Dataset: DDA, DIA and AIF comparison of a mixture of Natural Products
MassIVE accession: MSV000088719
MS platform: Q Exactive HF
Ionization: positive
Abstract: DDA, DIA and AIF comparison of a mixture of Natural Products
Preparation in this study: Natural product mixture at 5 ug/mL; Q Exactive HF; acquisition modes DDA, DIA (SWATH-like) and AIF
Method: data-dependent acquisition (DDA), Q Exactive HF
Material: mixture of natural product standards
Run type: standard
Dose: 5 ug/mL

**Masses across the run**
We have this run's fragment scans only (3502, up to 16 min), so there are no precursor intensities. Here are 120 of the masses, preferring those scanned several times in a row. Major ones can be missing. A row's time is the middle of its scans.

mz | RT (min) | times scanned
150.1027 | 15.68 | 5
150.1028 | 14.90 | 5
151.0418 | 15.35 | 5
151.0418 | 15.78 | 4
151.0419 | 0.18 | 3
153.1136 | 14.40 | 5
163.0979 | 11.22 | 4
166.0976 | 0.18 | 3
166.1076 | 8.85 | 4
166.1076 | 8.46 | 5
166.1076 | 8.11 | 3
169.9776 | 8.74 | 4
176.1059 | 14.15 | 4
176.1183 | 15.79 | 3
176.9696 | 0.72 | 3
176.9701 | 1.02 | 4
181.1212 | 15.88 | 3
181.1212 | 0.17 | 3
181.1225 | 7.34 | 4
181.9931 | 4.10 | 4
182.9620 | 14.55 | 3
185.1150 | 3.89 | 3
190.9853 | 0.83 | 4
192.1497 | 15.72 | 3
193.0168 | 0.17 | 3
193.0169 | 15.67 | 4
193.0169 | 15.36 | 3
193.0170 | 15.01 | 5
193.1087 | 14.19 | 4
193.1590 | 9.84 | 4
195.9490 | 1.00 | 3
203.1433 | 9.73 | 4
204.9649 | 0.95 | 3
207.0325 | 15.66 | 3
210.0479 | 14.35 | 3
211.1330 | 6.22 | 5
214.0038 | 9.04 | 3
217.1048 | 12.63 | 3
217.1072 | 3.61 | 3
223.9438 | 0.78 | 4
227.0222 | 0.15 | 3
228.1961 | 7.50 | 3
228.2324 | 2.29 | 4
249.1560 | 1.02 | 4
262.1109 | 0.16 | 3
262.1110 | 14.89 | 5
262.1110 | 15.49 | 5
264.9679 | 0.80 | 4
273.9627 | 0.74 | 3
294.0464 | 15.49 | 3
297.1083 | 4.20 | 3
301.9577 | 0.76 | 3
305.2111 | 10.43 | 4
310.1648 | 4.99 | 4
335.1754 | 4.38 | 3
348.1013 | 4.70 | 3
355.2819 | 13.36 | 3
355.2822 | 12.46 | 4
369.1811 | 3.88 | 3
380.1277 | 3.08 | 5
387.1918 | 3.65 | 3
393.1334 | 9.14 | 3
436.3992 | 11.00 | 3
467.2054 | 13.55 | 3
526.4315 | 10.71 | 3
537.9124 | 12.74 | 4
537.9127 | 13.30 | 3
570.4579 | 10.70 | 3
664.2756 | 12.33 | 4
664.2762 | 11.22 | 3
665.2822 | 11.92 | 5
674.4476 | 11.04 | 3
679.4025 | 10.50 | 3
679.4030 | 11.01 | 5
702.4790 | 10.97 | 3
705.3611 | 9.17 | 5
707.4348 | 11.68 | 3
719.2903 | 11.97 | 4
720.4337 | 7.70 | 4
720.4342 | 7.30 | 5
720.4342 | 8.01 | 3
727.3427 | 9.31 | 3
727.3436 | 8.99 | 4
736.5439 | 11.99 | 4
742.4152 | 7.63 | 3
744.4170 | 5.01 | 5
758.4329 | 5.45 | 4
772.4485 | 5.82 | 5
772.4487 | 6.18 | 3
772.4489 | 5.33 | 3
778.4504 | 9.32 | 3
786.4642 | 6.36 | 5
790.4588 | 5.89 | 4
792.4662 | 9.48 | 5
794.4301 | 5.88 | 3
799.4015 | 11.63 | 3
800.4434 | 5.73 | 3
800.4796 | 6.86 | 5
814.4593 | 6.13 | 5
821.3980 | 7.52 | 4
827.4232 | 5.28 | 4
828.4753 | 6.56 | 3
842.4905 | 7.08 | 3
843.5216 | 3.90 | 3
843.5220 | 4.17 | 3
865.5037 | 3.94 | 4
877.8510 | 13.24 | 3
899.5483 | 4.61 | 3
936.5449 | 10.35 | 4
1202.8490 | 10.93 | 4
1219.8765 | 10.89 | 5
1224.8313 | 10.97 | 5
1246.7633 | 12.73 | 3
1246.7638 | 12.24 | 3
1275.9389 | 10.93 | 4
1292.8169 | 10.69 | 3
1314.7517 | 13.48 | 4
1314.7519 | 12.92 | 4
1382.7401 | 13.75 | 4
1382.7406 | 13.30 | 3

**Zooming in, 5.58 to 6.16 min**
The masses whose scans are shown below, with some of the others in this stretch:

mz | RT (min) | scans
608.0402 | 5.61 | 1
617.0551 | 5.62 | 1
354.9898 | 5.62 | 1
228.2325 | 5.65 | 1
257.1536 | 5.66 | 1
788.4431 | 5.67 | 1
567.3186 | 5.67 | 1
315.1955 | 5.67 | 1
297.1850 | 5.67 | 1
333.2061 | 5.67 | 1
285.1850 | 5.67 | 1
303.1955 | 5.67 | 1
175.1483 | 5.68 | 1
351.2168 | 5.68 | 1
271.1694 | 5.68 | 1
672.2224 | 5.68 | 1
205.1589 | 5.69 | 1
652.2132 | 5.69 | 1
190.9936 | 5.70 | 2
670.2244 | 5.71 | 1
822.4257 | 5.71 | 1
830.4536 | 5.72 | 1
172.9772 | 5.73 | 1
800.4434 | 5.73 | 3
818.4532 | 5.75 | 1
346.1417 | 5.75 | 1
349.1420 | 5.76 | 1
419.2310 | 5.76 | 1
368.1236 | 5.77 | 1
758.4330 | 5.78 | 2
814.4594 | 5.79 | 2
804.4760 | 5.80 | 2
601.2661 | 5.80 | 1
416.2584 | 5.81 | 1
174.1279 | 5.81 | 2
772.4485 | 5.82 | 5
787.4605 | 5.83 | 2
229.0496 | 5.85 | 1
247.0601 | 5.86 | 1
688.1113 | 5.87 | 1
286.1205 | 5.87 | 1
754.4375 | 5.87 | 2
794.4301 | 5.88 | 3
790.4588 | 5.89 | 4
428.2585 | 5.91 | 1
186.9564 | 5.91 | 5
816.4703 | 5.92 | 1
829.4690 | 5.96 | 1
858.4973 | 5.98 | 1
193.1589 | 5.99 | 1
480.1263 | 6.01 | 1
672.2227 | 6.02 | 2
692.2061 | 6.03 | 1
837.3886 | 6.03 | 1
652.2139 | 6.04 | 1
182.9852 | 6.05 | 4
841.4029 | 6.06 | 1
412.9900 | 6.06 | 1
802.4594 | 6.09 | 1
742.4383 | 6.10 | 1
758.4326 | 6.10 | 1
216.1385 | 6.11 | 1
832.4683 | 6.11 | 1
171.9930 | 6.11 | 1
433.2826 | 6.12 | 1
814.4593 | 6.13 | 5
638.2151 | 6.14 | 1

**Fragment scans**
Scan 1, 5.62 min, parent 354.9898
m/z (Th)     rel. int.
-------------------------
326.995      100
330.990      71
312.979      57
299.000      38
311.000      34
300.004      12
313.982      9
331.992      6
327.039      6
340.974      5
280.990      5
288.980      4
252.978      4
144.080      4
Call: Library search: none. No confident formula. Losses from the precursor: CO to 326.995, C2H2O to 312.979, CO2 to 311.000.

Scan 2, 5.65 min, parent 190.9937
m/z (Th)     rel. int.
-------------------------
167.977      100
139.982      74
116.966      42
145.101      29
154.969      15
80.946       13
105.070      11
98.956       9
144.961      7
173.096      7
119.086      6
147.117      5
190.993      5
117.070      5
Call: Likely inorganic or metal-containing ion.

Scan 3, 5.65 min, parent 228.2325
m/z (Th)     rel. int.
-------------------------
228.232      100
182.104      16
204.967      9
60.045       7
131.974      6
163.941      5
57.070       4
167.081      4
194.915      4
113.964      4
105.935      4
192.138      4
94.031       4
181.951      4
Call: Best ion formula, uncertain: C14H30NO+. This ion alone may not settle the call.

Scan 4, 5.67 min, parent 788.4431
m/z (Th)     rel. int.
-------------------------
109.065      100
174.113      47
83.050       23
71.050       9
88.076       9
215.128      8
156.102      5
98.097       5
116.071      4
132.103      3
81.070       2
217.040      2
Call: Tentatively CCCC(=O)OC1C(C)OC(OC2C(C)OC(OC3C(CC=O)CC(C)C(O)C=CCC(C)OC(=O)CC(OC(C)=O)C3OC)C(O)C2N(C)C)CC1(C)O or a related isomer (C39H65NO15, [M+H]+).
Peaks: 71.050 C4H7O+; 83.050 C5H7O+; 88.076 C4H10NO+; 98.097 C6H12N+; 109.065 C7H9O+; 116.071 C5H10NO2+; 156.102 C8H14NO2+; 174.113 C8H16NO3+; 215.128 C11H19O4+

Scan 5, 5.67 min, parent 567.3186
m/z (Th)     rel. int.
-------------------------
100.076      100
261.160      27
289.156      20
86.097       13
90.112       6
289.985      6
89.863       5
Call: [M+H]+ of C31H42N4O6; probably CC(C)CC(NC(=O)C(CCc1ccccc1)NC(=O)CN1CCOCC1)C(=O)NC(Cc1ccccc1)C(=O)O or a near isomer.
Peaks: 86.097 C5H12N+; 100.076 C5H10NO+; 261.160 C15H21N2O2+; 289.156 C16H21N2O3+

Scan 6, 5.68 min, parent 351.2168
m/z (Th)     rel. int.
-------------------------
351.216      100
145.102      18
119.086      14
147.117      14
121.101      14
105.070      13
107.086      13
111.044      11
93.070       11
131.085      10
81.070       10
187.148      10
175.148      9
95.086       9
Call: Tentatively Andrographolide, C=C1CCC2C(C)(CO)C(O)CCC2(C)C1CC=C1C(=O)OCC1O (C20H30O5, [M+H]+).
Possible structures for C20H30O5 [M+H]+ (probability): 54% Andrographolide, C=C1CCC2C(C)(CO)C(O)CCC2(C)C1CC=C1C(=O)OCC1O; 11% CC12CCC3C(C)(CO)C(O)CCC3(C)C1CC(C1=CCOC1=O)O2; 6% C=C1CCC2C(C(C)CC(O)C2(C)CO)C1CC=C1C(=O)OCC1O; 3% C=C1CCC2C(C)(CO)C(O)CCC2(C)C1CC(O)C1=CCOC1=O; 26% other
Peaks: 81.070 C6H9+; 93.070 C7H9+; 95.086 C7H11+; 105.070 C8H9+; 107.086 C8H11+; 111.044 C6H7O2+; 119.086 C9H11+; 121.101 C9H13+; 131.085 C10H11+; 145.102 C11H13+; 147.117 C11H15+; 175.148 C13H19+; 187.148 C14H19+; 351.216 precursor

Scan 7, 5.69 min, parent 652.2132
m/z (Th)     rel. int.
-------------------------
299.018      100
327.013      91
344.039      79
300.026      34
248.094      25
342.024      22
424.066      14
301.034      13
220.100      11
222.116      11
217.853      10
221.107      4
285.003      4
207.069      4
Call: C32H39BrN5O5+; most likely C32H38BrN5O5 as [M+H]+. No structure assigned.
Possible structures for C32H38BrN5O5 [M+H]+ (probability): 7% CC(C)CC1C(=O)N2CCCC2C2(O)OC(NC(=O)C3=CN(C)C4Cc5c(Br)[nH]c6cccc(c56)C4=C3)(C(C)C)C(=O)N12 (in silico); 3% CCC(C)C1C(=O)N2CCCC2C2(O)OC(NC(=O)C3=CN(C)C4Cc5c(Br)[nH]c6cccc(c56)C4=C3)(C(C)C)C(=O)N12 (in silico); 90% other
Peaks: 220.100 C15H12N2+•; 221.107 C15H13N2+; 222.116 C15H14N2+•; 248.094 C16H12N2O+•; 299.018 C15H12BrN2+; 300.026 C15H13BrN2+•; 301.034 C15H14BrN2+; 327.013 C16H12BrN2O+; 342.024 C16H13BrN3O+; 344.039 C16H15BrN3O+; 424.066 C21H19BrN3O2+

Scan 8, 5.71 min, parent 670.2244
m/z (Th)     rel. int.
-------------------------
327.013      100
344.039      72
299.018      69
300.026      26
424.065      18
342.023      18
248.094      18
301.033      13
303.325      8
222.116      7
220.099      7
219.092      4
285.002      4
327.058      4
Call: C32H41BrN5O6+; most likely C32H40BrN5O6 as [M+H]+. No structure assigned. Likely class: Ergoline and derivatives.
Possible structures for C32H40BrN5O6 [M+H]+ (probability): 29% CC(C)CC1C(=O)N2CCCC2C2(O)OC(NC(=O)C3(O)C=C4c5cccc6[nH]c(Br)c(c56)CC4N(C)C3)(C(C)C)C(=O)N12; 7% CC(C)CC1C(=O)N2CCCC2C2(O)OC(NC(=O)C3C=C4c5cccc6[nH]c(Br)c(c56)CC4[N+](C)([O-])C3)(C(C)C)C(=O)N12; 4% CCC(C)C1C(=O)N2CCCC2C2(O)OC(NC(=O)C3(O)C=C4c5cccc6[nH]c(Br)c(c56)CC4N(C)C3)(C(C)C)C(=O)N12 (in silico); 60% other
Peaks: 219.092 C15H11N2+; 248.094 C14H10N5+; 299.018 C15H12BrN2+; 301.033 C13H7N3O6+•; 327.013 C16H12BrN2O+; 342.023 C16H13BrN3O+; 344.039 C16H15BrN3O+; 424.065 C21H19BrN3O2+

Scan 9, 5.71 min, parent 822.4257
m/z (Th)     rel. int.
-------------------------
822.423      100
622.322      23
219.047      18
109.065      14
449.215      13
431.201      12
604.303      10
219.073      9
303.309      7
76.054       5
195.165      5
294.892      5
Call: C40H65NNaO15+; most likely C40H65NO15 as [M+Na]+. No structure assigned. Likely class: Carboxylic acids and derivatives.
Possible structures for C40H65NO15 [M+Na]+ (probability): 22% Leucomycin A6, CCC(=O)OC1C(C)OC(OC2C(C)OC(OC3C(CC=O)CC(C)C(O)C=CC=CCC(C)OC(=O)CC(OC(C)=O)C3OC)C(O)C2N(C)C)CC1(C)O; 4% COC1C(OC(C)=O)CC(=O)OC(C)CC=CC(=O)C(C)CC(CC=O)C1OC1OC(C)C(OC2CC(C)(O)C(OC(=O)CC(C)C)C(C)O2)C(N(C)C)C1O; 4% CCC(=O)OC1CC(=O)OC(C)CC=CC=CC(O)C(C)CC(CC=O)C(OC2OC(C)C(OC3CC(C)(O)C(OC(C)=O)C(C)O3)C(N(C)C)C2O)C1OC; 70% other
Peaks: 109.065 C7H9O+; 219.047 C6H12NaO7+; 431.201 C31H27O2+; 449.215 C22H34NaO8+; 822.423 precursor

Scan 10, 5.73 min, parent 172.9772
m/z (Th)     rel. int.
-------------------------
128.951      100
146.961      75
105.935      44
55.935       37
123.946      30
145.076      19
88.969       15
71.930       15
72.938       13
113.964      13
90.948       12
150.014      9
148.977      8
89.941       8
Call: Likely inorganic or metal-containing ion.

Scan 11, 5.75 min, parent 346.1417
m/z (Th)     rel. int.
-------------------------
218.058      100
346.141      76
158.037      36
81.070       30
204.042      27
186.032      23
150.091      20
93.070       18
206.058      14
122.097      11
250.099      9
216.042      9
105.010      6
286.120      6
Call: Tentatively COC(=O)C1(C(O)C2C=CCCC2)NC(=O)C(CCCl)C1(C)O or a related isomer (C16H24ClNO5, [M+H]+). Likely class: Carboxylic acids and derivatives.
Possible structures for C16H24ClNO5 [M+H]+ (probability): 42% COC(=O)C1(C(O)C2C=CCCC2)NC(=O)C(CCCl)C1(C)O; 58% other
Peaks: 81.070 C6H9+; 93.070 C7H9+; 105.010 C4H6ClO+; 122.097 C8H12N+; 150.091 C9H12NO+; 158.037 C7H9ClNO+; 186.032 C8H9ClNO2+; 204.042 C8H11ClNO3+; 206.058 C8H13ClNO3+; 216.042 C9H11ClNO3+; 218.058 C9H13ClNO3+; 250.099 C14H17ClNO+; 286.120 C14H21ClNO3+ (C2H4O2 lost); 346.141 precursor

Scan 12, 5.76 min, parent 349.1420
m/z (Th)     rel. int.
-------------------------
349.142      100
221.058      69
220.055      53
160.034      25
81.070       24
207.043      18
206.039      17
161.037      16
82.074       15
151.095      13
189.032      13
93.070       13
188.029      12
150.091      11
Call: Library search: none. No confident formula. Fragments with one fitting formula: 150.091 C9H12NO+, 93.070 C7H9+, 81.070 C6H9+.

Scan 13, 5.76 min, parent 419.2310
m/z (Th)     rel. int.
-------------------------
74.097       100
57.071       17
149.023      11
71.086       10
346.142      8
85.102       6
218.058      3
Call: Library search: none. Formula candidates: C24H32N2NaO3+ 0.11. Fragments with one fitting formula: 85.102 C6H13+, 74.097 C4H12N+, 71.086 C5H11+.

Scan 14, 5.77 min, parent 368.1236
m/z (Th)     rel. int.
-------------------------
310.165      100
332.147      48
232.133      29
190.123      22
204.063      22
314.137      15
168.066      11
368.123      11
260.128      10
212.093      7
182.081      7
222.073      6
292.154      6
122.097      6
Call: Elutes with scan 11, and the two masses fit one molecule, C16H24ClNO5, as [M+H]+ there and [M+Na]+ here. That would make the ion C16H24ClNNaO5+.
Possible structures for C16H24ClNO5 [M+Na]+ (probability): 24% COC(=O)C1(C(O)C2C=CCCC2)NC(=O)C(CCCl)C1(C)O; 76% other
Peaks: 122.097 C8H12N+; 168.066 C8H10NO3+; 182.081 C9H12NO3+; 190.123 C12H16NO+; 204.063 C9H11NNaO3+; 212.093 C10H14NO4+; 222.073 C9H13NNaO4+; 232.133 C14H18NO2+; 260.128 C15H18NO3+; 292.154 C16H22NO4+; 310.165 C16H24NO5+ (ClNa lost); 332.147 C16H23NNaO5+ (HCl lost); 368.123 precursor

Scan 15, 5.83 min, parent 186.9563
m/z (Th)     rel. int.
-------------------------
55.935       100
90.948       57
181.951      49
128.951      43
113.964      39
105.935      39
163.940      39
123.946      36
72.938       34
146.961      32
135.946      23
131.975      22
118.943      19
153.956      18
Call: Likely inorganic or metal-containing ion.

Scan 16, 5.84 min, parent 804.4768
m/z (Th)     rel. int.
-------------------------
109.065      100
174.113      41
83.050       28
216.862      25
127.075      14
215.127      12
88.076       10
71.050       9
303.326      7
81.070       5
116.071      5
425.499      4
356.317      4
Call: Best ion formula, uncertain: C40H70NO15+.
Peaks: 71.050 C4H7O+; 81.070 C6H9+; 83.050 C5H7O+; 88.076 C4H10NO+; 109.065 C7H9O+; 116.071 C5H10NO2+; 127.075 C7H11O2+; 174.113 C8H16NO3+; 215.127 C11H19O4+

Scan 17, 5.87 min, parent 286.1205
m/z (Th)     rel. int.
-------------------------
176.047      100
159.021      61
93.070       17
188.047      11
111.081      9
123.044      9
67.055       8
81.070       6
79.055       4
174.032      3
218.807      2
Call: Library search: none. Formula candidates: C13H21NO4P+ 0.57; C14H21ClNO3+ 0.11. Top candidate: [M+H]+ of C13H20NO4P. Assuming C13H21NO4P+: assigned ions: 188.047 C7H11NO3P+, 176.047 C6H11NO3P+, 159.021 C6H8O3P+, 111.081 C7H11O+, 93.070 C7H9+, 81.070 C6H9+, 67.055 C5H7+.

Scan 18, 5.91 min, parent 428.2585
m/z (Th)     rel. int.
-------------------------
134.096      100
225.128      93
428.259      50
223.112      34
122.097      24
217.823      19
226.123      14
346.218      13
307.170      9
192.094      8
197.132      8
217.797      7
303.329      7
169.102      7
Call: Best ion formula, uncertain: C29H34NO2+. Likely class: Steroids and steroid derivatives.
Peaks: 122.097 C8H12N+; 134.096 C9H12N+; 169.102 C13H13+; 197.132 C15H17+; 223.112 C16H15O+; 225.128 C16H17O+; 226.123 C15H16NO+; 307.170 C21H23O2+; 346.218 C24H28NO+ (C5H6O lost); 428.259 precursor

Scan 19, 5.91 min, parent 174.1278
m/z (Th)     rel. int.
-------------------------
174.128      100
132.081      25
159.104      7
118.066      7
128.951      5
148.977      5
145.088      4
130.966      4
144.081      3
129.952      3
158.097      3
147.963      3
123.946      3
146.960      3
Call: [M+H]+ of C12H15N, probably 2,2,4-Trimethyl-1,2-dihydroquinoline, CC1=CC(C)(C)Nc2ccccc21. Likely class: Quinolines and derivatives.
Possible structures for C12H15N [M+H]+ (probability): 88% 2,2,4-Trimethyl-1,2-dihydroquinoline, CC1=CC(C)(C)Nc2ccccc21; 12% other
Peaks: 118.066 C8H8N+ (C4H8 lost); 132.081 C9H10N+ (C3H6 lost); 144.081 C10H10N+ (C2H6 lost); 145.088 C10H11N+•; 158.097 C11H12N+ (CH4 lost); 159.104 C11H13N+•; 174.128 precursor

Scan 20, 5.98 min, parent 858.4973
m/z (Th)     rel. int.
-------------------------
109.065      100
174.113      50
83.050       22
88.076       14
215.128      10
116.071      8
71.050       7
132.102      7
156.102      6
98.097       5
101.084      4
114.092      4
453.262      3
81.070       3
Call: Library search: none. No confident formula. Fragments with one fitting formula: 174.113 C8H16NO3+, 156.102 C8H14NO2+, 132.102 C6H14NO2+, 116.071 C5H10NO2+, 109.065 C7H9O+, 98.097 C6H12N+, 88.076 C4H10NO+, 83.050 C5H7O+.

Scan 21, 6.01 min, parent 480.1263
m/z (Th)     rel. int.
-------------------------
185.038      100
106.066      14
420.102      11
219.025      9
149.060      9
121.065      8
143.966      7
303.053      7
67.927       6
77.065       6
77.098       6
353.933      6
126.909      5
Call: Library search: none. No confident formula. Fragments with one fitting formula: 121.065 C8H9O+, 106.066 C7H8N+.

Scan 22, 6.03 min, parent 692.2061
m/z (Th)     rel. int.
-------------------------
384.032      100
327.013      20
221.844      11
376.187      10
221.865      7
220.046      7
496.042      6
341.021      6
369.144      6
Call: Tentatively CC(C)CC1C(=O)N2CCCC2C2(OO)OC(NC(=O)C3C=C4c5cccc6[nH]c(Br)c(c56)CC4N(C)C3)(C(C)C)C(=O)N12 or a related isomer (C32H40BrN5O6, [M+Na]+). Likely class: Ergoline and derivatives. This ion alone may not settle the call.
Peaks: 376.187 C19H26N3O5+

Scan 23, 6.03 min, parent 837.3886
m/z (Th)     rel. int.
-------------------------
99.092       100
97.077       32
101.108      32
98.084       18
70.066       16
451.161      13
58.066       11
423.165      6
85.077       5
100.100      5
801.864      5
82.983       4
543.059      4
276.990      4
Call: C43H57N4O13+; most likely C43H56N4O13 as [M+H]+. No structure assigned.
Possible structures for C43H56N4O13 [M+H]+ (probability): 16% COC1C=COC2(C)Oc3c(C)c(O)c4c(O)c(c(C=NN5CCN(C)CC5)c(O)c4c3C2=O)NC(=O)C(C)=CC=CC(C)(O)C(=O)C(C)C(O)C(C)C(OC(C)=O)C1C; 84% other
Peaks: 58.066 C3H8N+; 70.066 C4H8N+; 85.077 C4H9N2+; 97.077 C5H9N2+; 99.092 C5H11N2+; 101.108 C5H13N2+; 423.165 C21H27O9+

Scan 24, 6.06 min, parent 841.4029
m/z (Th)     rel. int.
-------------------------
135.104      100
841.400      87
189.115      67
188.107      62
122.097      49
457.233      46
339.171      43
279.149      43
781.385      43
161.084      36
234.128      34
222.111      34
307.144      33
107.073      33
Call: C46H57N4O11+; most likely C46H56N4O11 as [M+H]+. No structure assigned.
Possible structures for C46H56N4O11 [M+H]+ (probability): 14% CCC(=O)C(O)C1CN(C=O)CCc2c([nH]c3ccccc23)C(C(=O)OC)(c2cc3c(cc2OC)N(C)C2C(O)(C(=O)OC)C(OC(C)=O)C4(CC)C=CCN5CCC32C54)C1; 6% CCC1(O)CC2CC(C(=O)OC)(c3cc4c(cc3OC)N(C=O)C3C(O)(C(=O)OC)C(OC(C)=O)C5(CC)C=CCN6CCC43C65)c3[nH]c4ccccc4c3CC[N+]([O-])(C2)C1; 5% CCC1(O)CN2CCc3c([nH]c4ccccc34)C(C(=O)OC)(c3cc4c(cc3OC)N(C)C3C(O)(C(=O)OC)C(OC(C)=O)C5(CC)C=CCN6CCC43C65)CC(C2=O)C1O; 75% other
Peaks: 107.073 C7H9N+•; 122.097 C8H12N+; 135.104 C9H13N+•; 161.084 C10H11NO+•; 188.107 C12H14NO+; 189.115 C12H15NO+•; 234.128 C17H16N+; 279.149 C18H19N2O+; 307.144 C19H19N2O2+; 339.171 C20H23N2O3+; 457.233 C25H33N2O6+; 841.400 precursor

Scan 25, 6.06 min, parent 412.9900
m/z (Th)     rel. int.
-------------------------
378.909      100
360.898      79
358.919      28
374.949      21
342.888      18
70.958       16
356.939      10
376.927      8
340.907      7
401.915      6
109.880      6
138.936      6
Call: Likely inorganic or metal-containing ion.

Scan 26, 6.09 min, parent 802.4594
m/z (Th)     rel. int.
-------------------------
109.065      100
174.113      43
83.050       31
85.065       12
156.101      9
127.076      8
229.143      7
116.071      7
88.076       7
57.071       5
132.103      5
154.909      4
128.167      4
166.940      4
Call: Tentatively COC1C(OC(C)=O)CC(=O)OC(C)CC=CC(O)C(C)CC(CC=O)C1OC1OC(C)C(OC2CC(C)(O)C(OC(=O)CC(C)C)C(C)O2)C(N(C)C)C1O or a related isomer (C40H67NO15, [M+H]+). Likely class: Carboxylic acids and derivatives.
Possible structures for C40H67NO15 [M+H]+ (probability): 14% COC1C(OC(C)=O)CC(=O)OC(C)CC=CC(O)C(C)CC(CC=O)C1OC1OC(C)C(OC2CC(C)(O)C(OC(=O)CC(C)C)C(C)O2)C(N(C)C)C1O; 11% CCC(=O)OC1CC(=O)OC(C)CC=CC=CC(O)C(C)CC(CCO)C(OC2OC(C)C(OC3CC(C)(O)C(OC(C)=O)C(C)O3)C(N(C)C)C2O)C1OC (in silico); 75% other
Peaks: 57.071 C4H9+; 83.050 C5H7O+; 85.065 C5H9O+; 88.076 C4H10NO+; 109.065 C7H9O+; 116.071 C5H10NO2+; 127.076 C7H11O2+; 132.103 C6H14NO2+; 156.101 C8H14NO2+; 174.113 C8H16NO3+; 229.143 C12H21O4+

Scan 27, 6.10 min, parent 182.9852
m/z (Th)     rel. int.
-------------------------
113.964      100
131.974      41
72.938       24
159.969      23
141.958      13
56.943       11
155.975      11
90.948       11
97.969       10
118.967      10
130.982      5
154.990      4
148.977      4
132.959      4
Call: Likely inorganic or metal-containing ion.

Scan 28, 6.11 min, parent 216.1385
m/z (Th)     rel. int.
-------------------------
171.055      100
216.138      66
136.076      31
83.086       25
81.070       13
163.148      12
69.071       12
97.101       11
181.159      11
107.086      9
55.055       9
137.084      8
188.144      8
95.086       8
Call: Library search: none. No confident formula. Fragments with one fitting formula: 136.076 C8H10NO+, 107.086 C8H11+, 97.101 C7H13+, 95.086 C7H11+, 83.086 C6H11+, 81.070 C6H9+. Often a marker: 136.076 (tyrosine immonium); isomers are possible.

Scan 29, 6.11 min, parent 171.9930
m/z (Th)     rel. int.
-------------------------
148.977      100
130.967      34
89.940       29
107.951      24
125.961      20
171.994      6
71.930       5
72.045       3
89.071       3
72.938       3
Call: Likely inorganic or metal-containing ion.

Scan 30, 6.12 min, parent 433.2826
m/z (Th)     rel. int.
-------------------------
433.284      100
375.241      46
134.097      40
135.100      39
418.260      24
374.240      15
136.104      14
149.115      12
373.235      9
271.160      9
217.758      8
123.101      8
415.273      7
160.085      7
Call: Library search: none. No confident formula. Losses from the precursor: H2O to 415.273. Fragments with one fitting formula: 134.097 C9H12N+.

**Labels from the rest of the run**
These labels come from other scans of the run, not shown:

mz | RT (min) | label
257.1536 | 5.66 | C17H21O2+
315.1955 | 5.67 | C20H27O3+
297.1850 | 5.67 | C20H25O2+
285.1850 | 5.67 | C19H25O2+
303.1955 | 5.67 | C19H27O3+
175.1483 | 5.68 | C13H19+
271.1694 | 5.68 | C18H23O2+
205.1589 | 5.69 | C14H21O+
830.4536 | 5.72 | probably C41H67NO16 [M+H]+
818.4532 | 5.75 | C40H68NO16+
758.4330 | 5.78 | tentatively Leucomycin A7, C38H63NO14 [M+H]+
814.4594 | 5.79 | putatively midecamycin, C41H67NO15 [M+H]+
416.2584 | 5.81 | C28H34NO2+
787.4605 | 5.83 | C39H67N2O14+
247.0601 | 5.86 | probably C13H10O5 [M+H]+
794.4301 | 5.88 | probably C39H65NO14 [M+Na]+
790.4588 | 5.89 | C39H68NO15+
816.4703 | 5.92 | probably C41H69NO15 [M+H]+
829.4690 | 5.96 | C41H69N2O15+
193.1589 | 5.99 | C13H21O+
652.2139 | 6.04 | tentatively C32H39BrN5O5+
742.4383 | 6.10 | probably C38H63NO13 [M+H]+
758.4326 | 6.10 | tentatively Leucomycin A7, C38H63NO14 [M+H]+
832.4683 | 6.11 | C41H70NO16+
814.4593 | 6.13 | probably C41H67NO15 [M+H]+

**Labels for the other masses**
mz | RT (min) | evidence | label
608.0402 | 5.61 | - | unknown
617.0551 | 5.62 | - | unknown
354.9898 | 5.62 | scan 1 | unknown
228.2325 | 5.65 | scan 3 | tentatively C14H30NO+
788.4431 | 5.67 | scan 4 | tentatively CCCC(=O)OC1C(C)OC(OC2C(C)OC(OC3C(CC=O)CC(C)C(O)C=CCC(C)OC(=O)CC(OC(C)=O)C3OC)C(O)C2N(C)C)CC1(C)O or an isomer, C39H65NO15 [M+H]+
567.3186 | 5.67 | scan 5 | likely CC(C)CC(NC(=O)C(CCc1ccccc1)NC(=O)CN1CCOCC1)C(=O)NC(Cc1ccccc1)C(=O)O or an isomer, C31H42N4O6 [M+H]+
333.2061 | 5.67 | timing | probably [M+H-H2O]+ of the molecule that gives 351.2168 (tentatively Andrographolide)
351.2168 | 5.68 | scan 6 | tentatively Andrographolide, C20H30O5 [M+H]+
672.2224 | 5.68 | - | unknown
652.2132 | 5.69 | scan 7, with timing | probably [M+H-H2O]+ of the molecule that gives 670.2244 (C32H40BrN5O6)
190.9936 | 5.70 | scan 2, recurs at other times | probably an inorganic or metal-containing ion (perhaps background, or a peak's tail)
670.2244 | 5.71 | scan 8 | probably C32H40BrN5O6 [M+H]+
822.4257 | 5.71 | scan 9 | probably C40H65NO15 [M+Na]+
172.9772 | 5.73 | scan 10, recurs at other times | probably an inorganic or metal-containing ion (perhaps background, or a peak's tail)
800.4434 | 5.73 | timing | probably [M+H]+ of the molecule that gives 822.4257 (C40H65NO15)
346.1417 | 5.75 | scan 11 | tentatively COC(=O)C1(C(O)C2C=CCCC2)NC(=O)C(CCCl)C1(C)O or an isomer, C16H24ClNO5 [M+H]+
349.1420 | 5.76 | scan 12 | unknown
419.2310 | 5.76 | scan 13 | unknown
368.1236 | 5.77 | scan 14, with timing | probably [M+Na]+ of the molecule that gives 346.1417 (tentatively COC(=O)C1(C(O)C2C=CCCC2)NC(=O)C(CCCl)C1(C)O or an isomer)
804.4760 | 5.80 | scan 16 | tentatively C40H70NO15+
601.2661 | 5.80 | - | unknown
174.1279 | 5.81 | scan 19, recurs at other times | likely 2,2,4-Trimethyl-1,2-dihydroquinoline, C12H15N [M+H]+, usually a lab contaminant (perhaps background, or a peak's tail)
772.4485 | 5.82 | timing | probably [M+H]+ of the molecule that gives 794.4301 (C39H65NO14)
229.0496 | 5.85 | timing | probably [M+H-H2O]+ of the molecule that gives 247.0601 (C13H10O5)
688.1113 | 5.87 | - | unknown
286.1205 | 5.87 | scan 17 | unknown
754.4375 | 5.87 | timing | probably [M+H-H2O]+ of the molecule that gives 794.4301 (C39H65NO14)
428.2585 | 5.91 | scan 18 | tentatively C29H34NO2+
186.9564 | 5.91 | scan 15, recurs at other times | probably an inorganic or metal-containing ion (perhaps background, or a peak's tail)
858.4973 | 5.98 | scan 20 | unknown
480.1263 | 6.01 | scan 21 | unknown
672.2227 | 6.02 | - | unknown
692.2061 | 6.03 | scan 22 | tentatively CC(C)CC1C(=O)N2CCCC2C2(OO)OC(NC(=O)C3C=C4c5cccc6[nH]c(Br)c(c56)CC4N(C)C3)(C(C)C)C(=O)N12 or an isomer, C32H40BrN5O6 [M+Na]+
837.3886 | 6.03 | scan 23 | probably C43H56N4O13 [M+H]+
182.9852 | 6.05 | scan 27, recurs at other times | probably an inorganic or metal-containing ion (perhaps background, or a peak's tail)
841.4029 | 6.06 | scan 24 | probably C46H56N4O11 [M+H]+
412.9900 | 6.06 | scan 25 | probably an inorganic or metal-containing ion
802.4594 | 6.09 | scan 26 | tentatively COC1C(OC(C)=O)CC(=O)OC(C)CC=CC(O)C(C)CC(CC=O)C1OC1OC(C)C(OC2CC(C)(O)C(OC(=O)CC(C)C)C(C)O2)C(N(C)C)C1O or an isomer, C40H67NO15 [M+H]+
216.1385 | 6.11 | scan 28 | unknown
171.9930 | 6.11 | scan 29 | probably an inorganic or metal-containing ion
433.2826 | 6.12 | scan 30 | unknown
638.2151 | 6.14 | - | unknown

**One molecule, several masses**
- At 5.68 min, 2 masses probably come from one molecule, tentatively Andrographolide (C20H30O5): 351.2168 [M+H]+ and 333.2061 [M+H-H2O]+.
- At 5.71 min, 2 masses probably come from one molecule, C32H40BrN5O6: 670.2244 [M+H]+ and 652.2132 [M+H-H2O]+.
- At 5.71 min, 2 masses probably come from one molecule, C40H65NO15: 822.4257 [M+Na]+ and 800.4434 [M+H]+.
- At 5.75 min, 2 masses probably come from one molecule, tentatively COC(=O)C1(C(O)C2C=CCCC2)NC(=O)C(CCCl)C1(C)O or an isomer (C16H24ClNO5): 346.1417 [M+H]+ and 368.1236 [M+Na]+.
- At 5.86 min, 2 masses probably come from one molecule, C13H10O5: 247.0601 [M+H]+ and 229.0496 [M+H-H2O]+.
- At 5.88 min, 3 masses probably come from one molecule, C39H65NO14: 794.4301 [M+Na]+, 772.4485 [M+H]+ and 754.4375 [M+H-H2O]+.